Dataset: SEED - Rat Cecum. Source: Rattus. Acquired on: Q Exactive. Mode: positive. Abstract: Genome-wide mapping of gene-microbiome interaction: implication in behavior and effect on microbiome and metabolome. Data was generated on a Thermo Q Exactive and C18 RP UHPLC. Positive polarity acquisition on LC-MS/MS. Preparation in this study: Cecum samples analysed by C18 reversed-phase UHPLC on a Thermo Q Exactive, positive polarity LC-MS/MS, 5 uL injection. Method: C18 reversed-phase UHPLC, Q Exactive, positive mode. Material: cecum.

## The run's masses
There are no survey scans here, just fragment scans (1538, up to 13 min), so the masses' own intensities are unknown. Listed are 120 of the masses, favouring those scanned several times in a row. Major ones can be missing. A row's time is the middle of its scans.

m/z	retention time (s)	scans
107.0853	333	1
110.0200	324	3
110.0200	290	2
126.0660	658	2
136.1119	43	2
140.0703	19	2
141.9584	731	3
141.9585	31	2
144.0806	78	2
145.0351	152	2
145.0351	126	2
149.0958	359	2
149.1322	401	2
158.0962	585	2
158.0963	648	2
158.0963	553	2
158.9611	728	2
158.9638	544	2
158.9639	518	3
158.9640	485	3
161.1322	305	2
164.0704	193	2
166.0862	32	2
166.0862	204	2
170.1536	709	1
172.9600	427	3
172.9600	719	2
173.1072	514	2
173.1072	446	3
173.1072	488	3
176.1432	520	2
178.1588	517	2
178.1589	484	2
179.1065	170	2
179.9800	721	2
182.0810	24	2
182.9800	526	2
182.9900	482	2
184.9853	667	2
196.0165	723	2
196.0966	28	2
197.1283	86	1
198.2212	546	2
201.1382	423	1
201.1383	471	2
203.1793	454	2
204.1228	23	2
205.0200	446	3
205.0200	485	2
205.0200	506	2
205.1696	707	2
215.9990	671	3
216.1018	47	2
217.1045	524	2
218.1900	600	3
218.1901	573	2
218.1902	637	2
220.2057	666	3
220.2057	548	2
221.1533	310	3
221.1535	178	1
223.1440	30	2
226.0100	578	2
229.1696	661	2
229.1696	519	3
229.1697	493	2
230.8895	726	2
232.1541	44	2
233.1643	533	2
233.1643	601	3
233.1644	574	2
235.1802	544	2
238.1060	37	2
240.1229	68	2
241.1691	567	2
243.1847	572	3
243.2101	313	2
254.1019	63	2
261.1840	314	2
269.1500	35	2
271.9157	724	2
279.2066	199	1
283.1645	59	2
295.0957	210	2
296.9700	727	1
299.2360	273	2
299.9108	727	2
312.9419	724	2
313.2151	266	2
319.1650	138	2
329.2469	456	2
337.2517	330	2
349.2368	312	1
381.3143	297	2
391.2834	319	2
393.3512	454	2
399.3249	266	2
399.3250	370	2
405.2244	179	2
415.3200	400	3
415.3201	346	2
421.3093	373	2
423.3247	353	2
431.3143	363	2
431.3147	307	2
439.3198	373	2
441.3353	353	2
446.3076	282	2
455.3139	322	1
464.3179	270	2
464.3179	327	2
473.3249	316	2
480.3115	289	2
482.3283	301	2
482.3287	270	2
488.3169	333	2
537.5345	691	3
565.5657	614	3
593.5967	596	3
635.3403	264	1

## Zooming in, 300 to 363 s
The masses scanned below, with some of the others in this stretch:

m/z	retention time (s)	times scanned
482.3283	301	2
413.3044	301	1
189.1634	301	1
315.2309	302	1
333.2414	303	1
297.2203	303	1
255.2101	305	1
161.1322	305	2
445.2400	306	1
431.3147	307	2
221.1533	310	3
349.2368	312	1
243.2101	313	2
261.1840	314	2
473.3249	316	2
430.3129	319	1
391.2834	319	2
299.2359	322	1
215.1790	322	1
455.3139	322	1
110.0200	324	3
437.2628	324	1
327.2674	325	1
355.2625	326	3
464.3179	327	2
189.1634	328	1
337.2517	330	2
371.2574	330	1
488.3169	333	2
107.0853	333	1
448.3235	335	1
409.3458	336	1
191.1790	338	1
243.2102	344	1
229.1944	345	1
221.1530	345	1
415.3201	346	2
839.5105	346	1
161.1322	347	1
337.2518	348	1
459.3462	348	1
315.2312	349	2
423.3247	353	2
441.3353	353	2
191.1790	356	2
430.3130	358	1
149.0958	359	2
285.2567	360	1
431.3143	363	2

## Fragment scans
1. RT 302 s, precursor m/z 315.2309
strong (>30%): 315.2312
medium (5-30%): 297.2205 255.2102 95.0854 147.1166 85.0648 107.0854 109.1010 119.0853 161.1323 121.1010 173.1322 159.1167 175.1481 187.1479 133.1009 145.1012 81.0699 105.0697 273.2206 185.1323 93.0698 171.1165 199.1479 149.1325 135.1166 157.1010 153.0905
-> The ion is C21H31O2+. Likely class: Steroids and steroid derivatives.
Fragment ions: m/z 81.0699 C6H9+ | m/z 85.0648 C5H9O+ | m/z 93.0698 C7H9+ | m/z 95.0854 C7H11+ | m/z 105.0697 C8H9+ | m/z 107.0854 C8H11+ | m/z 109.1010 C8H13+ | m/z 119.0853 C9H11+ | m/z 121.1010 C9H13+ | m/z 133.1009 C10H13+ | m/z 135.1166 C10H15+ | m/z 145.1012 C11H13+ | m/z 147.1166 C11H15+ | m/z 149.1325 C11H17+ | m/z 153.0905 C9H13O2+ | m/z 157.1010 C12H13+ | m/z 159.1167 C12H15+ | m/z 161.1323 C12H17+ | m/z 171.1165 C13H15+ | m/z 173.1322 C13H17+ | m/z 175.1481 C13H19+ | m/z 185.1323 C14H17+ | m/z 187.1479 C14H19+ | m/z 199.1479 C15H19+ | m/z 255.2102 C19H27+ | m/z 273.2206 C19H29O+ | m/z 297.2205 C21H29O+ | m/z 315.2312 C21H31O2+ (precursor)

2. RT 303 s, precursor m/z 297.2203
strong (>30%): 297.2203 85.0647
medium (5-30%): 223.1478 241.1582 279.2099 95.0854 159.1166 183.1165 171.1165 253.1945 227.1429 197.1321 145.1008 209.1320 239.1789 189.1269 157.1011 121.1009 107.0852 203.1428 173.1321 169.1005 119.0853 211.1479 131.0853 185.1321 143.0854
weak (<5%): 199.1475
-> The ion is C21H29O+. Likely class: Steroids and steroid derivatives.
Fragment ions: m/z 85.0647 C5H9O+ | m/z 95.0854 C7H11+ | m/z 107.0852 C8H11+ | m/z 119.0853 C9H11+ | m/z 121.1009 C9H13+ | m/z 131.0853 C10H11+ | m/z 143.0854 C11H11+ | m/z 145.1008 C11H13+ | m/z 157.1011 C12H13+ | m/z 159.1166 C12H15+ | m/z 169.1005 C13H13+ | m/z 171.1165 C13H15+ | m/z 173.1321 C13H17+ | m/z 183.1165 C14H15+ | m/z 185.1321 C14H17+ | m/z 189.1269 C13H17O+ | m/z 197.1321 C15H17+ | m/z 199.1475 C15H19+ | m/z 203.1428 C14H19O+ | m/z 209.1320 C16H17+ | m/z 211.1479 C16H19+ | m/z 223.1478 C17H19+ | m/z 227.1429 C16H19O+ | m/z 239.1789 C18H23+ | m/z 241.1582 C17H21O+ | m/z 253.1945 C19H25+ | m/z 279.2099 C21H27+ | m/z 297.2203 C21H29O+ (precursor)

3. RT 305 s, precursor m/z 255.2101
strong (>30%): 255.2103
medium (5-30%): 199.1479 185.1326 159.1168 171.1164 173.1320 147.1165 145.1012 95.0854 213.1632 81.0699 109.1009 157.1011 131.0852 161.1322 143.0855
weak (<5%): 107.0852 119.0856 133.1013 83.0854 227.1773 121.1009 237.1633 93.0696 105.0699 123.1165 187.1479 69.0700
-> The ion is C19H27+. May be an in-source fragment.
Fragment ions: m/z 69.0700 C5H9+ | m/z 81.0699 C6H9+ | m/z 83.0854 C6H11+ | m/z 93.0696 C7H9+ | m/z 95.0854 C7H11+ | m/z 105.0699 C8H9+ | m/z 107.0852 C8H11+ | m/z 109.1009 C8H13+ | m/z 119.0856 C9H11+ | m/z 121.1009 C9H13+ | m/z 123.1165 C9H15+ | m/z 131.0852 C10H11+ | m/z 133.1013 C10H13+ | m/z 143.0855 C11H11+ | m/z 145.1012 C11H13+ | m/z 147.1165 C11H15+ | m/z 157.1011 C12H13+ | m/z 159.1168 C12H15+ | m/z 161.1322 C12H17+ | m/z 171.1164 C13H15+ | m/z 173.1320 C13H17+ | m/z 185.1326 C14H17+ | m/z 187.1479 C14H19+ | m/z 199.1479 C15H19+ | m/z 213.1632 C16H21+ | m/z 255.2103 C19H27+ (precursor)

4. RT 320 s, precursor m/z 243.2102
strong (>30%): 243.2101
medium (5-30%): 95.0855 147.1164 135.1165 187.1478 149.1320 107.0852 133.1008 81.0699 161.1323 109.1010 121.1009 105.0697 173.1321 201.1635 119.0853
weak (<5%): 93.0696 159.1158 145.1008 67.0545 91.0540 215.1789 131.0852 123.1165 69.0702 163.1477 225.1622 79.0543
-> The ion is C18H27+.
Fragment ions: m/z 67.0545 C5H7+ | m/z 69.0702 C5H9+ | m/z 79.0543 C6H7+ | m/z 81.0699 C6H9+ | m/z 91.0540 C7H7+ | m/z 93.0696 C7H9+ | m/z 95.0855 C7H11+ | m/z 105.0697 C8H9+ | m/z 107.0852 C8H11+ | m/z 109.1010 C8H13+ | m/z 119.0853 C9H11+ | m/z 121.1009 C9H13+ | m/z 123.1165 C9H15+ | m/z 131.0852 C10H11+ | m/z 133.1008 C10H13+ | m/z 135.1165 C10H15+ | m/z 145.1008 C11H13+ | m/z 147.1164 C11H15+ | m/z 149.1320 C11H17+ | m/z 159.1158 C12H15+ | m/z 161.1323 C12H17+ | m/z 163.1477 C12H19+ | m/z 173.1321 C13H17+ | m/z 187.1478 C14H19+ | m/z 201.1635 C15H21+ | m/z 215.1789 C16H23+ | m/z 243.2101 C18H27+ (precursor)

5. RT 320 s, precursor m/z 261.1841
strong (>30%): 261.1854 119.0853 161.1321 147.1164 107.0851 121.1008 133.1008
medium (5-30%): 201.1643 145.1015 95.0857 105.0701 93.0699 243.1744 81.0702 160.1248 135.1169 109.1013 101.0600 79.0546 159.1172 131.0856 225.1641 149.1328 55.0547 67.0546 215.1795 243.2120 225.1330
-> The ion is C17H25O2+.
Fragment ions: m/z 55.0547 C4H7+ | m/z 67.0546 C5H7+ | m/z 79.0546 C6H7+ | m/z 81.0702 C6H9+ | m/z 93.0699 C7H9+ | m/z 95.0857 C7H11+ | m/z 101.0600 C5H9O2+ | m/z 105.0701 C8H9+ | m/z 107.0851 C8H11+ | m/z 109.1013 C8H13+ | m/z 119.0853 C9H11+ | m/z 121.1008 C9H13+ | m/z 131.0856 C10H11+ | m/z 133.1008 C10H13+ | m/z 135.1169 C10H15+ | m/z 145.1015 C11H13+ | m/z 147.1164 C11H15+ | m/z 149.1328 C11H17+ | m/z 159.1172 C12H15+ | m/z 160.1248 C12H16+• | m/z 161.1321 C12H17+ | m/z 201.1643 C15H21+ | m/z 215.1795 C16H23+ | m/z 225.1641 C17H21+ | m/z 243.1744 C17H23O+ | m/z 261.1854 C17H25O2+ (precursor)

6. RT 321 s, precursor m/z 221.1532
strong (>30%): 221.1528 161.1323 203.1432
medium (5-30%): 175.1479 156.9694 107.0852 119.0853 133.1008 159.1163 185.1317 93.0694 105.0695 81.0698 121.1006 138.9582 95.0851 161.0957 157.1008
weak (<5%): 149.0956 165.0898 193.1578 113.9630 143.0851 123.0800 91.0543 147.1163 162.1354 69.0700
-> The ion is C14H21O2+.
Fragment ions: m/z 81.0698 C6H9+ | m/z 93.0694 C7H9+ | m/z 95.0851 C7H11+ | m/z 105.0695 C8H9+ | m/z 107.0852 C8H11+ | m/z 119.0853 C9H11+ | m/z 121.1006 C9H13+ | m/z 123.0800 C8H11O+ | m/z 133.1008 C10H13+ | m/z 143.0851 C11H11+ | m/z 149.0956 C10H13O+ | m/z 157.1008 C12H13+ | m/z 159.1163 C12H15+ | m/z 161.0957 C11H13O+ | m/z 161.1323 C12H17+ | m/z 165.0898 C10H13O2+ | m/z 175.1479 C13H19+ | m/z 185.1317 C14H17+ | m/z 193.1578 C13H21O+ | m/z 203.1432 C14H19O+ | m/z 221.1528 C14H21O2+ (precursor)

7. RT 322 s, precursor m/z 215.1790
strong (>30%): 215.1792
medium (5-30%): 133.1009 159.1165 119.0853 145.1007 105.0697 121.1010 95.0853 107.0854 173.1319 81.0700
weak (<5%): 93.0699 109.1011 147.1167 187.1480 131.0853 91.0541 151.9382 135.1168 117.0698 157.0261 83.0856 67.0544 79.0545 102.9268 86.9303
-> The ion is C16H23+.
Fragment ions: m/z 67.0544 C5H7+ | m/z 79.0545 C6H7+ | m/z 81.0700 C6H9+ | m/z 83.0856 C6H11+ | m/z 91.0541 C7H7+ | m/z 93.0699 C7H9+ | m/z 95.0853 C7H11+ | m/z 105.0697 C8H9+ | m/z 107.0854 C8H11+ | m/z 109.1011 C8H13+ | m/z 117.0698 C9H9+ | m/z 119.0853 C9H11+ | m/z 121.1010 C9H13+ | m/z 131.0853 C10H11+ | m/z 133.1009 C10H13+ | m/z 135.1168 C10H15+ | m/z 145.1007 C11H13+ | m/z 147.1167 C11H15+ | m/z 159.1165 C12H15+ | m/z 173.1319 C13H17+ | m/z 187.1480 C14H19+ | m/z 215.1792 C16H23+ (precursor)

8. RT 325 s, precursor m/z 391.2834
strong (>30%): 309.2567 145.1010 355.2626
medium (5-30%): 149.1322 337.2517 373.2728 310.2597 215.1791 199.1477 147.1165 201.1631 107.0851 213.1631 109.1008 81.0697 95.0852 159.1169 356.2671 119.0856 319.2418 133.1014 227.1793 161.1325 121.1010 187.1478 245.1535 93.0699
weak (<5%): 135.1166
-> Neutral formula C24H38O4 ([M+H]+); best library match 12-Ketolithocholic acid, SMILES CC(CCC(=O)O)C1CCC2C3CCC4CC(O)CCC4(C)C3CC(=O)C12C. Belongs to Lipids and lipid-like molecules / Steroids and steroid derivatives.
Fragment ions: m/z 81.0697 C6H9+ | m/z 93.0699 C7H9+ | m/z 95.0852 C7H11+ | m/z 107.0851 C8H11+ | m/z 109.1008 C8H13+ | m/z 119.0856 C9H11+ | m/z 121.1010 C9H13+ | m/z 133.1014 C10H13+ | m/z 135.1166 C10H15+ | m/z 145.1010 C11H13+ | m/z 147.1165 C11H15+ | m/z 149.1322 C11H17+ | m/z 159.1169 C12H15+ | m/z 161.1325 C12H17+ | m/z 187.1478 C14H19+ | m/z 199.1477 C15H19+ | m/z 201.1631 C15H21+ | m/z 213.1631 C16H21+ | m/z 215.1791 C16H23+ | m/z 227.1793 C17H23+ | m/z 245.1535 C16H21O2+ | m/z 309.2567 C23H33+ | m/z 319.2418 C24H31+ | m/z 337.2517 C24H33O+ | m/z 355.2626 C24H35O2+ | m/z 373.2728 C24H37O3+

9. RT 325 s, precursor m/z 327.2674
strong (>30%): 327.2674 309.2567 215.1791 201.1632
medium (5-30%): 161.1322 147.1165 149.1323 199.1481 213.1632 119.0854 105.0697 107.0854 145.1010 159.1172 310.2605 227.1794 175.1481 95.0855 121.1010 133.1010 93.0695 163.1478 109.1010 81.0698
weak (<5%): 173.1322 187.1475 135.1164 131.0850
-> The ion is C23H35O+. Likely class: Steroids and steroid derivatives.
Fragment ions: m/z 81.0698 C6H9+ | m/z 93.0695 C7H9+ | m/z 95.0855 C7H11+ | m/z 105.0697 C8H9+ | m/z 107.0854 C8H11+ | m/z 109.1010 C8H13+ | m/z 119.0854 C9H11+ | m/z 121.1010 C9H13+ | m/z 131.0850 C10H11+ | m/z 133.1010 C10H13+ | m/z 135.1164 C10H15+ | m/z 145.1010 C11H13+ | m/z 147.1165 C11H15+ | m/z 149.1323 C11H17+ | m/z 159.1172 C12H15+ | m/z 161.1322 C12H17+ | m/z 163.1478 C12H19+ | m/z 173.1322 C13H17+ | m/z 175.1481 C13H19+ | m/z 187.1475 C14H19+ | m/z 199.1481 C15H19+ | m/z 201.1632 C15H21+ | m/z 213.1632 C16H21+ | m/z 215.1791 C16H23+ | m/z 227.1794 C17H23+ | m/z 309.2567 C23H33+ | m/z 327.2674 C23H35O+ (precursor)

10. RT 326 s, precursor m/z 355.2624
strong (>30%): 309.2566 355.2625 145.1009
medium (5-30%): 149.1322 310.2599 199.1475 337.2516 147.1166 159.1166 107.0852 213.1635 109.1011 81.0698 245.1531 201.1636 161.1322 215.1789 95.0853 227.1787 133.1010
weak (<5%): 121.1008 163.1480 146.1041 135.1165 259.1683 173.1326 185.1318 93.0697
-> The ion is C24H35O2+. Likely class: Steroids and steroid derivatives.
Fragment ions: m/z 81.0698 C6H9+ | m/z 95.0853 C7H11+ | m/z 107.0852 C8H11+ | m/z 109.1011 C8H13+ | m/z 121.1008 C9H13+ | m/z 133.1010 C10H13+ | m/z 135.1165 C10H15+ | m/z 145.1009 C11H13+ | m/z 147.1166 C11H15+ | m/z 149.1322 C11H17+ | m/z 159.1166 C12H15+ | m/z 161.1322 C12H17+ | m/z 163.1480 C12H19+ | m/z 199.1475 C15H19+ | m/z 201.1636 C15H21+ | m/z 213.1635 C16H21+ | m/z 215.1789 C16H23+ | m/z 227.1787 C17H23+ | m/z 245.1531 C16H21O2+ | m/z 259.1683 C17H23O2+ | m/z 309.2566 C23H33+ | m/z 337.2516 C24H33O+ | m/z 355.2625 C24H35O2+ (precursor)

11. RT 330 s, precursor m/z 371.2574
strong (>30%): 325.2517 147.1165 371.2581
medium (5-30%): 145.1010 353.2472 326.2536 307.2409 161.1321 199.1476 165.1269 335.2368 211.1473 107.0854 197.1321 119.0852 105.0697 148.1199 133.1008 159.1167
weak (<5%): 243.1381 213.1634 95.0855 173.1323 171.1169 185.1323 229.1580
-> The ion is C24H35O3+. Likely class: Steroids and steroid derivatives.
Fragment ions: m/z 95.0855 C7H11+ | m/z 105.0697 C8H9+ | m/z 107.0854 C8H11+ | m/z 119.0852 C9H11+ | m/z 133.1008 C10H13+ | m/z 145.1010 C11H13+ | m/z 147.1165 C11H15+ | m/z 159.1167 C12H15+ | m/z 161.1321 C12H17+ | m/z 165.1269 C11H17O+ | m/z 197.1321 C15H17+ | m/z 199.1476 C15H19+ | m/z 211.1473 C16H19+ | m/z 213.1634 C16H21+ | m/z 243.1381 C16H19O2+ | m/z 307.2409 C23H31+ | m/z 325.2517 C23H33O+ | m/z 335.2368 C24H31O+ | m/z 353.2472 C24H33O2+ | m/z 371.2581 C24H35O3+ (precursor)

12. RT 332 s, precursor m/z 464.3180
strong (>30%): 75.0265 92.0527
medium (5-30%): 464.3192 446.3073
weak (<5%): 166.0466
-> C27H46NO3S+; most likely C27H45NO3S as [M+H]+. No structure assigned. Likely class: Steroids and steroid derivatives.
Fragment ions: m/z 75.0265 C3H7S+ | m/z 92.0527 C3H10NS+ | m/z 446.3073 C27H44NO2S+ | m/z 464.3192 C27H46NO3S+ (precursor)
Possible structures for C27H45NO3S [M+H]+ (probability): CSCCNC(=O)CCC(C)C1CCC2C3C(=O)CC4CC(O)CCC4(C)C3CCC12C (in silico), p=0.15 | something else, p=0.85

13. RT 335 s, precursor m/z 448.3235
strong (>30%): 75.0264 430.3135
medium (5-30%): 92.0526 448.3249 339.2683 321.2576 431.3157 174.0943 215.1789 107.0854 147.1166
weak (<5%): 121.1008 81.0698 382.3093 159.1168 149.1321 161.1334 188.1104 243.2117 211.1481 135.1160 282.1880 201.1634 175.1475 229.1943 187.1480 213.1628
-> Best ion formula, uncertain: C27H46NO2S+.
Fragment ions: m/z 75.0264 C3H7S+ | m/z 92.0526 C3H10NS+ | m/z 107.0854 C8H11+ | m/z 147.1166 C11H15+ | m/z 174.0943 C8H16NOS+ | m/z 215.1789 C16H23+ | m/z 321.2576 C24H33+ | m/z 339.2683 C24H35O+ | m/z 430.3135 C27H44NOS+ | m/z 448.3249 C27H46NO2S+ (precursor)

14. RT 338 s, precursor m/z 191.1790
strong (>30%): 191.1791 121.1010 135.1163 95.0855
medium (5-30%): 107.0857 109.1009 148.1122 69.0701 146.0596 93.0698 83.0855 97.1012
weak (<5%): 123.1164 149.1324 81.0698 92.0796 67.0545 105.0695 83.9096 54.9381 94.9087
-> The ion is C14H23+.
Fragment ions: m/z 67.0545 C5H7+ | m/z 69.0701 C5H9+ | m/z 81.0698 C6H9+ | m/z 83.0855 C6H11+ | m/z 93.0698 C7H9+ | m/z 95.0855 C7H11+ | m/z 97.1012 C7H13+ | m/z 107.0857 C8H11+ | m/z 109.1009 C8H13+ | m/z 121.1010 C9H13+ | m/z 123.1164 C9H15+ | m/z 135.1163 C10H15+ | m/z 149.1324 C11H17+ | m/z 191.1791 C14H23+ (precursor)

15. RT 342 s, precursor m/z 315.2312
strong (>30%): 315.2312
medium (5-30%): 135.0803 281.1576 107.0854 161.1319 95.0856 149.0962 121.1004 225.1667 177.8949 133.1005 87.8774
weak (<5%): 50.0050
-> The ion is C21H31O2+.
Fragment ions: m/z 95.0856 C7H11+ | m/z 107.0854 C8H11+ | m/z 121.1004 C9H13+ | m/z 133.1005 C10H13+ | m/z 135.0803 C9H11O+ | m/z 149.0962 C10H13O+ | m/z 161.1319 C12H17+ | m/z 315.2312 C21H31O2+ (precursor)
Possible structures for C21H30O2 [M+H]+ (probability): CCC1=CCC2C3CC=C4CC(O)CC(=O)C4(C)C3CCC12C, p=0.10 | C=CC1CC2(C)C(=CC1=O)CCC1C2CCC2(C)C(O)CCC12, p=0.05 | something else, p=0.85

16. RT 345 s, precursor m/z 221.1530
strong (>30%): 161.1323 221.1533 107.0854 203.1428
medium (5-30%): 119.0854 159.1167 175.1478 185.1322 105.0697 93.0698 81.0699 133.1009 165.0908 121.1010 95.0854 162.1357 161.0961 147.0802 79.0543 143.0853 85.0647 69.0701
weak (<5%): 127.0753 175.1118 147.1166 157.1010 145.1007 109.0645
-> The ion is C14H21O2+.
Fragment ions: m/z 69.0701 C5H9+ | m/z 79.0543 C6H7+ | m/z 81.0699 C6H9+ | m/z 85.0647 C5H9O+ | m/z 93.0698 C7H9+ | m/z 95.0854 C7H11+ | m/z 105.0697 C8H9+ | m/z 107.0854 C8H11+ | m/z 119.0854 C9H11+ | m/z 121.1010 C9H13+ | m/z 127.0753 C7H11O2+ | m/z 133.1009 C10H13+ | m/z 143.0853 C11H11+ | m/z 147.0802 C10H11O+ | m/z 147.1166 C11H15+ | m/z 159.1167 C12H15+ | m/z 161.0961 C11H13O+ | m/z 161.1323 C12H17+ | m/z 165.0908 C10H13O2+ | m/z 175.1118 C12H15O+ | m/z 175.1478 C13H19+ | m/z 185.1322 C14H17+ | m/z 203.1428 C14H19O+ | m/z 221.1533 C14H21O2+ (precursor)

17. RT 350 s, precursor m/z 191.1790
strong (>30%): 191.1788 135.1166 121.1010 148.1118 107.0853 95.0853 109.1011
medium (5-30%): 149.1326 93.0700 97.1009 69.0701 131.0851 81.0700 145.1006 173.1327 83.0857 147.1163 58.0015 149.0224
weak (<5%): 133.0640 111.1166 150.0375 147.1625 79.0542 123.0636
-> The ion is C14H23+.
Fragment ions: m/z 69.0701 C5H9+ | m/z 79.0542 C6H7+ | m/z 81.0700 C6H9+ | m/z 83.0857 C6H11+ | m/z 93.0700 C7H9+ | m/z 95.0853 C7H11+ | m/z 97.1009 C7H13+ | m/z 107.0853 C8H11+ | m/z 109.1011 C8H13+ | m/z 111.1166 C8H15+ | m/z 121.1010 C9H13+ | m/z 135.1166 C10H15+ | m/z 147.1163 C11H15+ | m/z 149.1326 C11H17+ | m/z 191.1788 C14H23+ (precursor)

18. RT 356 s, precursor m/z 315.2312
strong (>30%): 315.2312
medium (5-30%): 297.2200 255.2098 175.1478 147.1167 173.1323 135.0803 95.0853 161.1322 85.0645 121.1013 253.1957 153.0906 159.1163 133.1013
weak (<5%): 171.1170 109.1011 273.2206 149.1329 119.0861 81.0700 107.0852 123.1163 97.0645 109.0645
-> The ion is C21H31O2+.
Fragment ions: m/z 81.0700 C6H9+ | m/z 85.0645 C5H9O+ | m/z 95.0853 C7H11+ | m/z 97.0645 C6H9O+ | m/z 107.0852 C8H11+ | m/z 109.0645 C7H9O+ | m/z 109.1011 C8H13+ | m/z 119.0861 C9H11+ | m/z 121.1013 C9H13+ | m/z 123.1163 C9H15+ | m/z 133.1013 C10H13+ | m/z 135.0803 C9H11O+ | m/z 147.1167 C11H15+ | m/z 149.1329 C11H17+ | m/z 153.0906 C9H13O2+ | m/z 159.1163 C12H15+ | m/z 161.1322 C12H17+ | m/z 171.1170 C13H15+ | m/z 173.1323 C13H17+ | m/z 175.1478 C13H19+ | m/z 255.2098 C19H27+ | m/z 273.2206 C19H29O+ | m/z 297.2200 C21H29O+ | m/z 315.2312 C21H31O2+ (precursor)

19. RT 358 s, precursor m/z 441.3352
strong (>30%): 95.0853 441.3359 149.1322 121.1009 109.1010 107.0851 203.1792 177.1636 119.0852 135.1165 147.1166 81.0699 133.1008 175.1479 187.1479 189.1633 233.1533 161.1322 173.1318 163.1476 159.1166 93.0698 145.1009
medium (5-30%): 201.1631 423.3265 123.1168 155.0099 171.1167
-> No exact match. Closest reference: Obeticholic acid, CCC1C(O)C2C3CCC(C(C)CCC(=O)O)C3(C)CCC2C2(C)CCC(O)CC12 ([M+H-2H2O]+ 385.3101), shifted by +56.0262 (+C3H4O). That gives C29H45O3+. The formula is firmer than the structure.
Fragment ions: m/z 81.0699 C6H9+ | m/z 93.0698 C7H9+ | m/z 95.0853 C7H11+ | m/z 107.0851 C8H11+ | m/z 109.1010 C8H13+ | m/z 119.0852 C9H11+ | m/z 121.1009 C9H13+ | m/z 123.1168 C9H15+ | m/z 133.1008 C10H13+ | m/z 135.1165 C10H15+ | m/z 145.1009 C11H13+ | m/z 147.1166 C11H15+ | m/z 149.1322 C11H17+ | m/z 159.1166 C12H15+ | m/z 161.1322 C12H17+ | m/z 163.1476 C12H19+ | m/z 173.1318 C13H17+ | m/z 175.1479 C13H19+ | m/z 177.1636 C13H21+ | m/z 187.1479 C14H19+ | m/z 189.1633 C14H21+ | m/z 201.1631 C15H21+ | m/z 203.1792 C15H23+ | m/z 233.1533 C15H21O2+ | m/z 441.3359 C29H45O3+ (precursor)

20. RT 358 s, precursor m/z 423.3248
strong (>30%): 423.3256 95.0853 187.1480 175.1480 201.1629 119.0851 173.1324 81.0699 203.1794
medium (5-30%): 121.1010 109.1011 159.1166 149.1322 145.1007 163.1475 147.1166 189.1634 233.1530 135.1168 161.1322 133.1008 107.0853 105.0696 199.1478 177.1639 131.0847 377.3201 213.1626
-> The ion is C29H43O2+.
Fragment ions: m/z 81.0699 C6H9+ | m/z 95.0853 C7H11+ | m/z 105.0696 C8H9+ | m/z 107.0853 C8H11+ | m/z 109.1011 C8H13+ | m/z 119.0851 C9H11+ | m/z 121.1010 C9H13+ | m/z 131.0847 C10H11+ | m/z 133.1008 C10H13+ | m/z 135.1168 C10H15+ | m/z 145.1007 C11H13+ | m/z 147.1166 C11H15+ | m/z 149.1322 C11H17+ | m/z 159.1166 C12H15+ | m/z 161.1322 C12H17+ | m/z 163.1475 C12H19+ | m/z 173.1324 C13H17+ | m/z 175.1480 C13H19+ | m/z 177.1639 C13H21+ | m/z 187.1480 C14H19+ | m/z 189.1634 C14H21+ | m/z 199.1478 C15H19+ | m/z 201.1629 C15H21+ | m/z 203.1794 C15H23+ | m/z 213.1626 C16H21+ | m/z 233.1530 C15H21O2+ | m/z 377.3201 C28H41+ | m/z 423.3256 C29H43O2+ (precursor)

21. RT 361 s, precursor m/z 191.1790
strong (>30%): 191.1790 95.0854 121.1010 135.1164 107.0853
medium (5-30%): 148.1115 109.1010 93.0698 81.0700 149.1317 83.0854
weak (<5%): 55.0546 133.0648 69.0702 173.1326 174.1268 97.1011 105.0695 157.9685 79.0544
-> The ion is C14H23+.
Fragment ions: m/z 55.0546 C4H7+ | m/z 69.0702 C5H9+ | m/z 79.0544 C6H7+ | m/z 81.0700 C6H9+ | m/z 83.0854 C6H11+ | m/z 93.0698 C7H9+ | m/z 95.0854 C7H11+ | m/z 97.1011 C7H13+ | m/z 105.0695 C8H9+ | m/z 107.0853 C8H11+ | m/z 109.1010 C8H13+ | m/z 121.1010 C9H13+ | m/z 135.1164 C10H15+ | m/z 149.1317 C11H17+ | m/z 191.1790 C14H23+ (precursor)

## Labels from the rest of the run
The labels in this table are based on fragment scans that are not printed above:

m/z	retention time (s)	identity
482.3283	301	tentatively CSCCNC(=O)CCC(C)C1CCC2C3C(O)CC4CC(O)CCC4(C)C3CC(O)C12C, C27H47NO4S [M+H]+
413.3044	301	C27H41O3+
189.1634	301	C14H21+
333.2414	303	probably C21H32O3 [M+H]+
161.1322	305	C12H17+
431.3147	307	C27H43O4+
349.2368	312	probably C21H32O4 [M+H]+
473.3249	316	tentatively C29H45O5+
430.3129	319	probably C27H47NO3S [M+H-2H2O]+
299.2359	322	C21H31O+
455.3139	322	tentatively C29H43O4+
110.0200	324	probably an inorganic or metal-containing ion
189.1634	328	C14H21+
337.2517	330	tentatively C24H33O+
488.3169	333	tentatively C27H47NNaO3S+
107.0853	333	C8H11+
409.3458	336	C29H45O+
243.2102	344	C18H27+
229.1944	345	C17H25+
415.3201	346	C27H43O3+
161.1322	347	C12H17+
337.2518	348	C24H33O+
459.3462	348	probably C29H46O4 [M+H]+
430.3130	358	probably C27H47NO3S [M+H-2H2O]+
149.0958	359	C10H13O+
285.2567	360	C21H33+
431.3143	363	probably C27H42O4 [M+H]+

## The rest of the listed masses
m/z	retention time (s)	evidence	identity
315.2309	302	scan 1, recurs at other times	C21H31O2+ (perhaps background, or a peak's tail)
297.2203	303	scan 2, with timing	probably [M+H-2H2O]+ of the molecule that gives 333.2414 (C21H32O3)
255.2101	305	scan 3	C19H27+
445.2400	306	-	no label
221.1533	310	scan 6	C14H21O2+
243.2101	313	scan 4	C18H27+
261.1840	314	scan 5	C17H25O2+
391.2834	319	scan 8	putatively 12-Ketolithocholic acid, C24H38O4 [M+H]+
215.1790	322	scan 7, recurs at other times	C16H23+ (perhaps background, or a peak's tail)
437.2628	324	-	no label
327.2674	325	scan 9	C23H35O+
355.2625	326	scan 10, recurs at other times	C24H35O2+ (perhaps background, or a peak's tail)
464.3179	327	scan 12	probably C27H45NO3S [M+H]+
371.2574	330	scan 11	C24H35O3+
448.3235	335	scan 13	tentatively C27H46NO2S+
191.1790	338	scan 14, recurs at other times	C14H23+ (perhaps background, or a peak's tail)
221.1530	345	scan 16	C14H21O2+
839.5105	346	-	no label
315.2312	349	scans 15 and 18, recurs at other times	C21H31O2+ (perhaps background, or a peak's tail)
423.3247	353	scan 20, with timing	probably [M+H-2H2O]+ of the molecule that gives 459.3462 (C29H46O4)
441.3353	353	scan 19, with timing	probably [M+H-H2O]+ of the molecule that gives 459.3462 (C29H46O4)
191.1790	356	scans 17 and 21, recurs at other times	C14H23+ (perhaps background, or a peak's tail)

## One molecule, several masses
- At 303 s, 2 masses probably come from one molecule, C21H32O3: 333.2414 [M+H]+ and 297.2203 [M+H-2H2O]+.
- At 348 s, 3 masses probably come from one molecule, C29H46O4: 459.3462 [M+H]+, 441.3353 [M+H-H2O]+ and 423.3247 [M+H-2H2O]+.